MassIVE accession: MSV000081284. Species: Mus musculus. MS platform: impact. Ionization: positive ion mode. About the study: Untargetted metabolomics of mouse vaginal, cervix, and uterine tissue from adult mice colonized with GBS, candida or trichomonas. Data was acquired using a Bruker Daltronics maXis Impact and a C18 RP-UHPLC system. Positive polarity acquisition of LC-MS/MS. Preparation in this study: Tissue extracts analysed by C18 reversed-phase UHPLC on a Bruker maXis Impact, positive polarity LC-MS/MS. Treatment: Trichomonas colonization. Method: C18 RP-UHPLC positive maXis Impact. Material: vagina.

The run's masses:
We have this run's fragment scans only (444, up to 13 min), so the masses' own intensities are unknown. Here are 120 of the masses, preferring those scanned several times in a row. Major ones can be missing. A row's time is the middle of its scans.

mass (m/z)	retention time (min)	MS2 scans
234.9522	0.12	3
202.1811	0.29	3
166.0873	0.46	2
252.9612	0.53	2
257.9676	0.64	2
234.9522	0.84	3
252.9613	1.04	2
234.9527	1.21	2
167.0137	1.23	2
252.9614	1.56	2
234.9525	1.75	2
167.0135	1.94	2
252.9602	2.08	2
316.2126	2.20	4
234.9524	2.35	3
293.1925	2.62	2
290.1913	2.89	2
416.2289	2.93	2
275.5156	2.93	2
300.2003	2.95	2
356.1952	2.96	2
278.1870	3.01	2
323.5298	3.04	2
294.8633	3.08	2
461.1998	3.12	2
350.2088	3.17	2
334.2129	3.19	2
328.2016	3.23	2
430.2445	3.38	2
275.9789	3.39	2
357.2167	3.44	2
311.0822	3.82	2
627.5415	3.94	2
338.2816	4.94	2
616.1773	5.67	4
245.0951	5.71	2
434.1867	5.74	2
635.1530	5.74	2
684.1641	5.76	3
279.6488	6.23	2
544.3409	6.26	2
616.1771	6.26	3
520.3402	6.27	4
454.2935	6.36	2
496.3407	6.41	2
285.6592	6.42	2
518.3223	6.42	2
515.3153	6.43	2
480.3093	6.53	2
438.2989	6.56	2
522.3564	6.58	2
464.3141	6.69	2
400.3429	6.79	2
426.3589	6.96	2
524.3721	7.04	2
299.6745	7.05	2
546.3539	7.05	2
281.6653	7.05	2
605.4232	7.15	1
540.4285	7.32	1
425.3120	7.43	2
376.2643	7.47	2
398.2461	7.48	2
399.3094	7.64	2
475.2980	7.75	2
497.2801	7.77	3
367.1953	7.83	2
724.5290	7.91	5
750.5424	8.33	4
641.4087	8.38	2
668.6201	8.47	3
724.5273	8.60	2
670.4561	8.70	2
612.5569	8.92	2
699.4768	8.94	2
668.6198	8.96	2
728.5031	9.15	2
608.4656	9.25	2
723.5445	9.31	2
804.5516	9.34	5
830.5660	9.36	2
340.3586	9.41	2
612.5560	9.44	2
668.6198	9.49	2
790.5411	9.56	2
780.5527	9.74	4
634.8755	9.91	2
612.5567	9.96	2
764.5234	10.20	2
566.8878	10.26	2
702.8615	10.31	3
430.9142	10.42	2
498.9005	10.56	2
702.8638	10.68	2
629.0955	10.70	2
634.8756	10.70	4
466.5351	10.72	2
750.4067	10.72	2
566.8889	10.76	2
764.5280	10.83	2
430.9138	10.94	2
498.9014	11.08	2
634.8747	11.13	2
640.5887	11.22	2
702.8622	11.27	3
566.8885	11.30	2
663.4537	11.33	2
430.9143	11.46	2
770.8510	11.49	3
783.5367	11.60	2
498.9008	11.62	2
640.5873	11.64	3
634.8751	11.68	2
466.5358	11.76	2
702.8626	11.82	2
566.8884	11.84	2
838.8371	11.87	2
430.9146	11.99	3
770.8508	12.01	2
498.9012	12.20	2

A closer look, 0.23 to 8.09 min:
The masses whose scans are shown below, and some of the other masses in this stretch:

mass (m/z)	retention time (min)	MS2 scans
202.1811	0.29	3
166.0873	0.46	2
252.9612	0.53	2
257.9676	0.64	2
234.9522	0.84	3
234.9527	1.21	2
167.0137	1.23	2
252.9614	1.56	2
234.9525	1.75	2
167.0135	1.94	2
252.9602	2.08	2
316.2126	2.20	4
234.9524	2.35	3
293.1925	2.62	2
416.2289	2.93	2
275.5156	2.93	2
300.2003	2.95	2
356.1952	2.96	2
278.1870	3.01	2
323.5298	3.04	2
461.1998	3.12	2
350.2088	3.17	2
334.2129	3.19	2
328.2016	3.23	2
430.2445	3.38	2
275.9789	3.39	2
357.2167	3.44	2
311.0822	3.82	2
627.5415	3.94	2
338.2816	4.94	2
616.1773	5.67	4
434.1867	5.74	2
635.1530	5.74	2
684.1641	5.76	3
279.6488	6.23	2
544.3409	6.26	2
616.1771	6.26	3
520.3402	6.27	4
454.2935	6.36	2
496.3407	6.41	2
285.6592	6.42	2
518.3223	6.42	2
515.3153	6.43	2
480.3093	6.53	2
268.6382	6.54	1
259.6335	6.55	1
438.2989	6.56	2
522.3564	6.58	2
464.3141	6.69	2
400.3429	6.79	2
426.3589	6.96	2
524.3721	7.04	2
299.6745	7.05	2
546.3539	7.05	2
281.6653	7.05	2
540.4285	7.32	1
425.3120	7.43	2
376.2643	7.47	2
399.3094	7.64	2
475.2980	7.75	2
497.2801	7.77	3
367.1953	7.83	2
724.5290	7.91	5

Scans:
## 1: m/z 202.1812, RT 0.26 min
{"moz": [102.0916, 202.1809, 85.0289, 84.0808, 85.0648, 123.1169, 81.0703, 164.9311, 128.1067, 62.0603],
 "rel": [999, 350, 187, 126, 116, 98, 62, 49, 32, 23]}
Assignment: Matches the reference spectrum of 4-Hydroxy-1-(2-hydroxyethyl)-2,2,6,6-tetramethylpiperidine. Formula C11H23NO2, ion [M+H]+, structure CC1(C)CC(O)CC(C)(C)N1CCO.
Annotated peaks: 202.1809: C11H24NO2+ precursor; 128.1067: C7H14NO+ (loss of C4H10O); 123.1169: C9H15+; 102.0916: C5H12NO+; 85.0648: C5H9O+; 84.0808: C5H10N+ tetrahydropyridinium (piperidine type); 81.0703: C6H9+

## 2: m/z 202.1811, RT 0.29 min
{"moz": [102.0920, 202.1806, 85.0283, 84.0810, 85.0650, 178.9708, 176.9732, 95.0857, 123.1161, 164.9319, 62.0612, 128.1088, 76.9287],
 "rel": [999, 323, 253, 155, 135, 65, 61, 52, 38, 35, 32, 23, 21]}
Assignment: Tentative: 4-Hydroxy-1-(2-hydroxyethyl)-2,2,6,6-tetramethylpiperidine (C11H23NO2, [M+H]+), CC1(C)CC(O)CC(C)(C)N1CCO, or a close isomer.
Annotated peaks: 202.1806: C11H24NO2+ precursor; 102.0920: C5H12NO+; 95.0857: C7H11+; 85.0650: C5H9O+; 84.0810: C5H10N+

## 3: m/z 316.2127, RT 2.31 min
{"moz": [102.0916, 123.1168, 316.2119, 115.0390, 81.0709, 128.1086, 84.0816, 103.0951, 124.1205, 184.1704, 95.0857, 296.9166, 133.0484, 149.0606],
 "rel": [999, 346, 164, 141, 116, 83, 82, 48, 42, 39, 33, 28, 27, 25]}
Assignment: Likely formula C16H29NO5 ([M+H]+, ion C16H30NO5+). Class: Fatty Acyls.
Structure candidates for C16H29NO5 [M+H]+, most likely first: COC(=O)CCC(=O)OCCN1C(C)(C)CC(O)CC1(C)C: 0.11; CC1(C)CC(OC(=O)CCCC(=O)O)CC(C)(C)N1CCO (in silico): 0.03; COC(=O)CCC(=O)OC1CC(C)(C)N(CCO)C(C)(C)C1 (in silico): 0.03; other: 0.83
Annotated peaks: 316.2119: C16H30NO5+ precursor; 123.1168: C9H15+; 115.0390: C5H7O3+; 102.0916: C5H12NO+; 84.0816: C5H10N+; 81.0709: C6H9+

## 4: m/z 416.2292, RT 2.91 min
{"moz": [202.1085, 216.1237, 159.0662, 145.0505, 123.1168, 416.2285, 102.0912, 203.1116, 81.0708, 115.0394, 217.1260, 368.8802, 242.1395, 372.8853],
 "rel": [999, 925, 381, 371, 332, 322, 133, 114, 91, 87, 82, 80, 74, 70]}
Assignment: Likely formula C20H33NO8 ([M+H]+, ion C20H34NO8+).
Structure candidates for C20H33NO8 [M+H]+, most likely first: COC(=O)CCC(=O)OC1CC(C)(C)N(CCOC(=O)CCC(=O)O)C(C)(C)C1 (in silico): 0.21; other: 0.79
Annotated peaks: 416.2285: C20H34NO8+ precursor; 242.1395: C12H20NO4+; 216.1237: C10H18NO4+; 202.1085: C9H16NO4+; 159.0662: C7H11O4+; 145.0505: C6H9O4+; 123.1168: C9H15+; 115.0394: C5H7O3+; 102.0912: C5H12NO+; 81.0708: C6H9+

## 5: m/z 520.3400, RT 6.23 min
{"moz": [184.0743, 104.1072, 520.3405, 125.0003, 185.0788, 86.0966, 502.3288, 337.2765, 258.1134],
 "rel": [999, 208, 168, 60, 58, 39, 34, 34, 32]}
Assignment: LPC 18:2, C26H50NO7P, [M+H]+; lysophosphatidylcholine by its class-specific fragments.
Annotated peaks: 520.3405: C26H51NO7P+ precursor; 184.0743: C5H15NO4P+; 125.0003: C2H6O4P+; 104.1072: C5H14NO+

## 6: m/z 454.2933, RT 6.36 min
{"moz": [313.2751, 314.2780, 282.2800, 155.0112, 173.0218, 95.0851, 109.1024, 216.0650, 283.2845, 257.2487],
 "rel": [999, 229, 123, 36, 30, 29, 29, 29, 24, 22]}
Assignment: [M+H]+ of LPE 16:0, C21H44NO7P (rule-based lipid annotation).
Annotated peaks: 313.2751: C19H37O3+; 282.2800: C18H36NO+

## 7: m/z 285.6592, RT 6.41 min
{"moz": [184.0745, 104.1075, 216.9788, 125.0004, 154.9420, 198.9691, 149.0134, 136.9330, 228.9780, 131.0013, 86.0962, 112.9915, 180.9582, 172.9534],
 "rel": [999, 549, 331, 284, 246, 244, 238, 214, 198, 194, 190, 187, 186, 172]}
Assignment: Reads as inorganic or metal-containing ion. This scan alone may not settle the call.

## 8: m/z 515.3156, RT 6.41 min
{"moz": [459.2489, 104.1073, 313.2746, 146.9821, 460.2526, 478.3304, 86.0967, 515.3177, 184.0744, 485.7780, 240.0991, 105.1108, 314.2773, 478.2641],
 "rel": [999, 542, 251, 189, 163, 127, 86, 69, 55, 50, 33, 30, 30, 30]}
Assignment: Low-mass fragments fit 104.1073 C5H14NO+, 86.0967 C5H12N+. Often a marker: 104.1073 (choline); isomers are possible.

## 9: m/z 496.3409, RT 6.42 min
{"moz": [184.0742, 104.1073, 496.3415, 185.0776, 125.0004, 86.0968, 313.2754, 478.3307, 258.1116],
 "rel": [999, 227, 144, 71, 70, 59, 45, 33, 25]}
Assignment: [M+H]+ of LPC 16:0, C24H50NO7P (rule-based lipid annotation).
Annotated peaks: 496.3415: C24H51NO7P+ precursor; 313.2754: C19H37O3+; 184.0742: C5H15NO4P+; 125.0004: C2H6O4P+; 104.1073: C5H14NO+; 86.0968: C5H12N+

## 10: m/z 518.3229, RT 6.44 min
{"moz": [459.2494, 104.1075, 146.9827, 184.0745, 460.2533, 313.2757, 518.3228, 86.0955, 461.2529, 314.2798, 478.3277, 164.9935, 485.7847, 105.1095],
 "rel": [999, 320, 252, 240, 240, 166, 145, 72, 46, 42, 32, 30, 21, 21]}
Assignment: Elutes with scan 9, and together they fit one molecule, C24H50NO7P, as [M+H]+ there and [M+Na]+ here. Level 3: C24H50NO7P | [M+Na]+ | LPC 16:0 or isomer.
Annotated peaks: 459.2494: C21H41NaO7P+ (loss of C3H9N); 313.2757: C19H37O3+; 146.9827: C2H5NaO4P+; 104.1075: C5H14NO+

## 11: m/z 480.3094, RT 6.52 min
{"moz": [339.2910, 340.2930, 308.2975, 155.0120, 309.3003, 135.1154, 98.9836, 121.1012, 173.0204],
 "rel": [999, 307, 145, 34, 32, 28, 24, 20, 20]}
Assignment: lysophosphatidylethanolamine; LPE 18:1; C23H46NO7P; [M+H]+.
Annotated peaks: 339.2910: C21H39O3+

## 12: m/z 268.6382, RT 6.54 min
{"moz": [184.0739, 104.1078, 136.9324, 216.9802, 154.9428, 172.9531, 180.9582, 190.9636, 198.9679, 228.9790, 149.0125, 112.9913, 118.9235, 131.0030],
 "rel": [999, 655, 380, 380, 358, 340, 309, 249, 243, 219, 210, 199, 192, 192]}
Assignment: No confident match or formula.

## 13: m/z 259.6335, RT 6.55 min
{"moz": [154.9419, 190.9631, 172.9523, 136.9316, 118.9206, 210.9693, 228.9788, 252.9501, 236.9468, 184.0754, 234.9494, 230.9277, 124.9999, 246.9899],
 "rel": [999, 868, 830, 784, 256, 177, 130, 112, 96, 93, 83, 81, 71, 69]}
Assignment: Reads as inorganic or metal-containing ion.

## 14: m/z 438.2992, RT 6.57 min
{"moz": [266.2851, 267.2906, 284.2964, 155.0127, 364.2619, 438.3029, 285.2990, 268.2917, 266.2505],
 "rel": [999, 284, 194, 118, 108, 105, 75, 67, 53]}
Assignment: Likely formula C21H44NO6P ([M+H]+, ion C21H45NO6P+). Class: Glycerophospholipids.
Annotated peaks: 438.3029: C21H45NO6P+ precursor; 364.2619: C18H39NO4P+ (loss of C3H6O2); 284.2964: C18H38NO+; 266.2851: C18H36N+

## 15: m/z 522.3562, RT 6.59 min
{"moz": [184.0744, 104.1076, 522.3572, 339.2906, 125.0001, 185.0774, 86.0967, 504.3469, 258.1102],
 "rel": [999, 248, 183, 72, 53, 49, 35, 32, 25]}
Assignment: Level 3: LPC 18:1 | C26H52NO7P | [M+H]+.
Annotated peaks: 522.3572: C26H53NO7P+ precursor; 339.2906: C21H39O3+; 184.0744: C5H15NO4P+; 125.0001: C2H6O4P+; 104.1076: C5H14NO+

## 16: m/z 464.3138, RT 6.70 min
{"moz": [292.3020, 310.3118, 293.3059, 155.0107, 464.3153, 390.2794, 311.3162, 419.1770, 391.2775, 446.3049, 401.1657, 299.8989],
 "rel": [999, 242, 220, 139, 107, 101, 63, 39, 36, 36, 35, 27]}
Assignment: Likely formula C23H46NO6P ([M+H]+, ion C23H47NO6P+). Class: Glycerophospholipids.
Structure candidates for C23H46NO6P [M+H]+, most likely first: CCCCCC=CCC=CCCCCCCCCNCCOP(=O)(O)OCC(O)CO (in silico): 0.14; other: 0.86
Annotated peaks: 464.3153: C23H47NO6P+ precursor; 390.2794: C20H41NO4P+ (loss of C3H6O2); 310.3118: C20H40NO+; 292.3020: C20H38N+; 155.0107: C3H8O5P+

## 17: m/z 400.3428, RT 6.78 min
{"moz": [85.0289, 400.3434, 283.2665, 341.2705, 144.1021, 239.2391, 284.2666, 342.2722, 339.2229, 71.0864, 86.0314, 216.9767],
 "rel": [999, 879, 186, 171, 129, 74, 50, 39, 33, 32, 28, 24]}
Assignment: Lipid: CAR 16:0 (C23H45NO4, [M+H]+).
Annotated peaks: 400.3434: C23H46NO4+ precursor; 341.2705: C20H37O4+ (loss of C3H9N); 144.1021: C7H14NO2+; 85.0289: C4H5O2+

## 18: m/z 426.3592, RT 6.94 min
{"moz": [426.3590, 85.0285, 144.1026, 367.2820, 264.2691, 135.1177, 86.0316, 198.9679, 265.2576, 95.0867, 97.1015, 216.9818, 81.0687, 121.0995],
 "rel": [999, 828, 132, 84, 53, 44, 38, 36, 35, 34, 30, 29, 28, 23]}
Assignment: Composition C25H48NO4+; not identified further. Class: Fatty Acyls.
Annotated peaks: 426.3590: C25H48NO4+ precursor; 264.2691: C18H34N+; 144.1026: C7H14NO2+; 135.1177: C10H15+; 95.0867: C7H11+; 85.0285: C4H5O2+

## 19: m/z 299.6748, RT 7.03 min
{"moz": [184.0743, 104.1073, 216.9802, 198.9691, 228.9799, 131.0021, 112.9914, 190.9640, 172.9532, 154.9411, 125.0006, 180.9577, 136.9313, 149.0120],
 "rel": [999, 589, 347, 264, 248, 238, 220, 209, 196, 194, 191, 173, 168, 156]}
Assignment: No confident match or formula.

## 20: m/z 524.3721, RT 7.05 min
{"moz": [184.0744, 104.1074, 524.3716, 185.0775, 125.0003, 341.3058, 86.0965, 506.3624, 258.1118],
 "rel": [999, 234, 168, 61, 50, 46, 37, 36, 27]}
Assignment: [M+H]+ of LPC 18:0, C26H54NO7P (rule-based lipid annotation).
Annotated peaks: 524.3716: C26H55NO7P+ precursor; 341.3058: C21H41O3+; 184.0744: C5H15NO4P+; 125.0003: C2H6O4P+; 104.1074: C5H14NO+

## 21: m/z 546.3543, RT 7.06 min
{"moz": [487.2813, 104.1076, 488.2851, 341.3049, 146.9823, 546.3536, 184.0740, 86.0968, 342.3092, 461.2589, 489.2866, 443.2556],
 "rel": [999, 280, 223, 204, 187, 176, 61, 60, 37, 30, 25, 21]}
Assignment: Elutes with scan 20, and the two masses fit one molecule, C26H54NO7P, as [M+H]+ there and [M+Na]+ here. LPC 18:0, C26H54NO7P, [M+Na]+ (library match). The spectrum gives chain length, not branching or attachment site.
Annotated peaks: 546.3536: C26H54NNaO7P+ precursor; 487.2813: C23H45NaO7P+ (loss of C3H9N); 341.3049: C21H41O3+; 146.9823: C2H5NaO4P+; 104.1076: C5H14NO+; 86.0968: C5H12N+

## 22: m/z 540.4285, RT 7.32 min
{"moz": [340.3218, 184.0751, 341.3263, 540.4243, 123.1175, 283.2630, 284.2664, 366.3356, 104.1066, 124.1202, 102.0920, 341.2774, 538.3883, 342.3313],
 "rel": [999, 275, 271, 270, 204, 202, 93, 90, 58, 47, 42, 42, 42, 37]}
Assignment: Likely formula C31H57NO6 ([M+H]+, ion C31H58NO6+). This scan alone may not settle the call.
Structure candidates for C31H57NO6 [M+H]+, most likely first: CCCCCCCCCCCCCCCC(=O)OCCN1C(C)(C)CC(OC(=O)CCC(=O)O)CC1(C)C (in silico): 0.18; other: 0.82
Annotated peaks: 540.4243: C31H58NO6+ precursor; 340.3218: C21H42NO2+; 283.2630: C18H35O2+; 123.1175: C9H15+; 104.1066: C5H14NO+; 102.0920: C5H12NO+

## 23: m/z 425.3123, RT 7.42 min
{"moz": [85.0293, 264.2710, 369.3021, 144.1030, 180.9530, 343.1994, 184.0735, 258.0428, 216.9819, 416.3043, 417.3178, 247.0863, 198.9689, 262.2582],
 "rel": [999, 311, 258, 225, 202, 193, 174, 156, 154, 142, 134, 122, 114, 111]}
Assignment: Low-mass fragments fit 144.1030 C7H14NO2+, 85.0293 C4H5O2+.

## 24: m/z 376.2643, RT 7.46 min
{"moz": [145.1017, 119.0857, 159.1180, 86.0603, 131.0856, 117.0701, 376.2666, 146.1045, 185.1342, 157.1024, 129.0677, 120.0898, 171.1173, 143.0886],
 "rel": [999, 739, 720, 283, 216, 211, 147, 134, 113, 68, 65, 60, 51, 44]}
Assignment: Best ion formula, uncertain: C26H34NO+.
Annotated peaks: 376.2666: C26H34NO+ precursor; 171.1173: C13H15+; 159.1180: C12H15+; 157.1024: C12H13+; 145.1017: C11H13+; 131.0856: C10H11+; 119.0857: C9H11+; 117.0701: C9H9+; 86.0603: C4H8NO+

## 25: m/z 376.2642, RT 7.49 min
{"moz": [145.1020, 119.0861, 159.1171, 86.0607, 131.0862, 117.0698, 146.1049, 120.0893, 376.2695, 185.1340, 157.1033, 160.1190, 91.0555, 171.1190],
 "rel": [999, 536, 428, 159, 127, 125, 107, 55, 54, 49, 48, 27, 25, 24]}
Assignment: Best ion formula, uncertain: C26H34NO+.
Annotated peaks: 185.1340: C14H17+; 159.1171: C12H15+; 145.1020: C11H13+; 131.0862: C10H11+; 119.0861: C9H11+; 117.0698: C9H9+; 86.0607: C4H8NO+

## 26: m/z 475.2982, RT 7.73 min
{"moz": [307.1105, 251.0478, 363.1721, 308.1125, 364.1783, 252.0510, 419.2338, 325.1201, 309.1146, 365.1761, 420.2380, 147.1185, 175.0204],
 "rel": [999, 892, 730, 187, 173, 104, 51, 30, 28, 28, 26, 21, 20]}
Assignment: Likely formula C28H43O4P ([M+H]+, ion C28H44O4P+). Class: Organic phosphoric acids and derivatives.
Annotated peaks: 363.1721: C20H28O4P+; 307.1105: C16H20O4P+; 251.0478: C12H12O4P+

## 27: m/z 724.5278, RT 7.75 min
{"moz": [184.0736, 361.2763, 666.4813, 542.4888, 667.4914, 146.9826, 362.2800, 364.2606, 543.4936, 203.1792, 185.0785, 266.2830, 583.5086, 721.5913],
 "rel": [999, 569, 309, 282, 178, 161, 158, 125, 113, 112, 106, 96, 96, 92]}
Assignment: Composition C41H75NO7P+; not identified further. Class: Glycerophospholipids.
Annotated peaks: 583.5086: C39H67O3+; 364.2606: C22H36O4+•; 361.2763: C23H37O3+; 203.1792: C15H23+; 184.0736: C5H15NO4P+

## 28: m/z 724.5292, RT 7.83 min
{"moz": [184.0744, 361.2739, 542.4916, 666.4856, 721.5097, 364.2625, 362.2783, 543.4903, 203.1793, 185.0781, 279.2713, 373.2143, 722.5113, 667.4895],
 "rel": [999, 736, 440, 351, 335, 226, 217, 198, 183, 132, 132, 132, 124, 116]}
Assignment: Composition C41H75NO7P+; not identified further. Class: Glycerophospholipids.
Annotated peaks: 666.4856: C38H69NO6P+ (loss of C3H6O); 543.4903: C33H68O3P+; 373.2143: C19H34O5P+; 364.2625: C18H39NO4P+; 361.2739: C23H37O3+; 203.1793: C15H23+; 184.0744: C5H15NO4P+

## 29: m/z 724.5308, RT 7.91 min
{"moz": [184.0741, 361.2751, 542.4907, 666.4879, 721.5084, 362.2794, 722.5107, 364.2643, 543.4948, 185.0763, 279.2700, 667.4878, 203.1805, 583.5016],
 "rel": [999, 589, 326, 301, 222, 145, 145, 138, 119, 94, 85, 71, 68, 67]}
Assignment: Composition C41H75NO7P+; not identified further. Class: Glycerophospholipids.
Annotated peaks: 666.4879: C38H69NO6P+ (loss of C3H6O); 364.2643: C25H34NO+; 361.2751: C23H37O3+; 279.2700: C19H35O+; 203.1805: C15H23+; 184.0741: C5H15NO4P+

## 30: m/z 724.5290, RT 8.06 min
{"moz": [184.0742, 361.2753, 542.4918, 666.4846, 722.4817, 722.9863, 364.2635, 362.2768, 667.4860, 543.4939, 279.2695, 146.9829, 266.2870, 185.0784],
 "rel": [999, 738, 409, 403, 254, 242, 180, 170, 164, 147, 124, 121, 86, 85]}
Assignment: Composition C41H75NO7P+; not identified further.
Annotated peaks: 361.2753: C23H37O3+; 279.2695: C19H35O+; 184.0742: C5H15NO4P+

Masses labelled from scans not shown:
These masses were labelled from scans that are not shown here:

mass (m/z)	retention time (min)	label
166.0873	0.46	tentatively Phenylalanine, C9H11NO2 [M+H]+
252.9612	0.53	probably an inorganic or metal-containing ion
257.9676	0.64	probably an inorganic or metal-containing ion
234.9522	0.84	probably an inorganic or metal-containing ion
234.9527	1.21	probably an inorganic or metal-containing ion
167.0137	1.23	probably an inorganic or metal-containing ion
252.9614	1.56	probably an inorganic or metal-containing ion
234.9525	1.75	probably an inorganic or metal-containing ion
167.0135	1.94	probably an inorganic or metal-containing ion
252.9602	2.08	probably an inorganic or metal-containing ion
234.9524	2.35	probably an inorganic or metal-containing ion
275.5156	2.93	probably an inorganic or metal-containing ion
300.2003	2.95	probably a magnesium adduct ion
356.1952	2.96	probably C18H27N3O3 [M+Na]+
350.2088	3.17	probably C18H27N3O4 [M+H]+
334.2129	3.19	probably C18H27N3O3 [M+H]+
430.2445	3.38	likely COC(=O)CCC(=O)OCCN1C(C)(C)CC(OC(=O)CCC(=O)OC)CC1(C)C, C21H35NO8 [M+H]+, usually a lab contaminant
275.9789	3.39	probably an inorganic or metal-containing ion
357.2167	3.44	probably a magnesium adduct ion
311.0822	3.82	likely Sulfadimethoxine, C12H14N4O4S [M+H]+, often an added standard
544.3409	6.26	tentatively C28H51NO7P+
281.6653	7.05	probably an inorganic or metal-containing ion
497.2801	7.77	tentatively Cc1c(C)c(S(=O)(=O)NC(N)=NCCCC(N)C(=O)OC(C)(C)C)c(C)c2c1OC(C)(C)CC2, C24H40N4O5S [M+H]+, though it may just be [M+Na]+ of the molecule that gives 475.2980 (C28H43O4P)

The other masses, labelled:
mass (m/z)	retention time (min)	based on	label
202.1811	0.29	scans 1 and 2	putatively 4-Hydroxy-1-(2-hydroxyethyl)-2,2,6,6-tetramethylpiperidine, C11H23NO2 [M+H]+, usually a lab contaminant
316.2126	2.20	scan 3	probably C16H29NO5 [M+H]+
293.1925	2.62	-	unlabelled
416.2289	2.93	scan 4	probably C20H33NO8 [M+H]+
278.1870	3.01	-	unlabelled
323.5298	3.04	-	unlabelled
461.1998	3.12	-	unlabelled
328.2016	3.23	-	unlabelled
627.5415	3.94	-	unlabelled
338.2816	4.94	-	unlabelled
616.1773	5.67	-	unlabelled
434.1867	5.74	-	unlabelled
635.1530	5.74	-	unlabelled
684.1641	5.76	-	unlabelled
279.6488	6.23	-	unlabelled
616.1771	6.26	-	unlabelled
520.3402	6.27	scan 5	LPC 18:2, C26H50NO7P [M+H]+
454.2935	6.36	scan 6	LPE 16:0, C21H44NO7P [M+H]+
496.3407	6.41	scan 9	LPC 16:0, C24H50NO7P [M+H]+
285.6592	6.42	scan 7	probably an inorganic or metal-containing ion
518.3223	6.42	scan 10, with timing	probably [M+Na]+ of the molecule that gives 496.3407 (LPC 16:0)
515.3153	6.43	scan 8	unlabelled
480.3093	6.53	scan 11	LPE 18:1, C23H46NO7P [M+H]+
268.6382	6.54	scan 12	unlabelled
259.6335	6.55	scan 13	probably an inorganic or metal-containing ion
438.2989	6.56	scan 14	probably C21H44NO6P [M+H]+
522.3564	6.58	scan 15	LPC 18:1, C26H52NO7P [M+H]+
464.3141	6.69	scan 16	probably C23H46NO6P [M+H]+
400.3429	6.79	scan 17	CAR 16:0, C23H45NO4 [M+H]+
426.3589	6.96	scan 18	C25H48NO4+
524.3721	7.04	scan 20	LPC 18:0, C26H54NO7P [M+H]+
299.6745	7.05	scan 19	unlabelled
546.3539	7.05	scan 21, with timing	probably [M+Na]+ of the molecule that gives 524.3721 (LPC 18:0)
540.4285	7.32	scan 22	probably C31H57NO6 [M+H]+
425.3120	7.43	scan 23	unlabelled
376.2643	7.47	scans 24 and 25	tentatively C26H34NO+
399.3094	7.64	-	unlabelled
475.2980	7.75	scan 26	probably C28H43O4P [M+H]+
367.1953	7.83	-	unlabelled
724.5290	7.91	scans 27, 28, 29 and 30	C41H75NO7P+

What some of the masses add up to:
- At 6.41 min, 2 masses probably come from one molecule, LPC 16:0 (C24H50NO7P): 496.3407 [M+H]+ and 518.3223 [M+Na]+.
- At 7.04 min, 2 masses probably come from one molecule, LPC 18:0 (C26H54NO7P): 524.3721 [M+H]+ and 546.3539 [M+Na]+.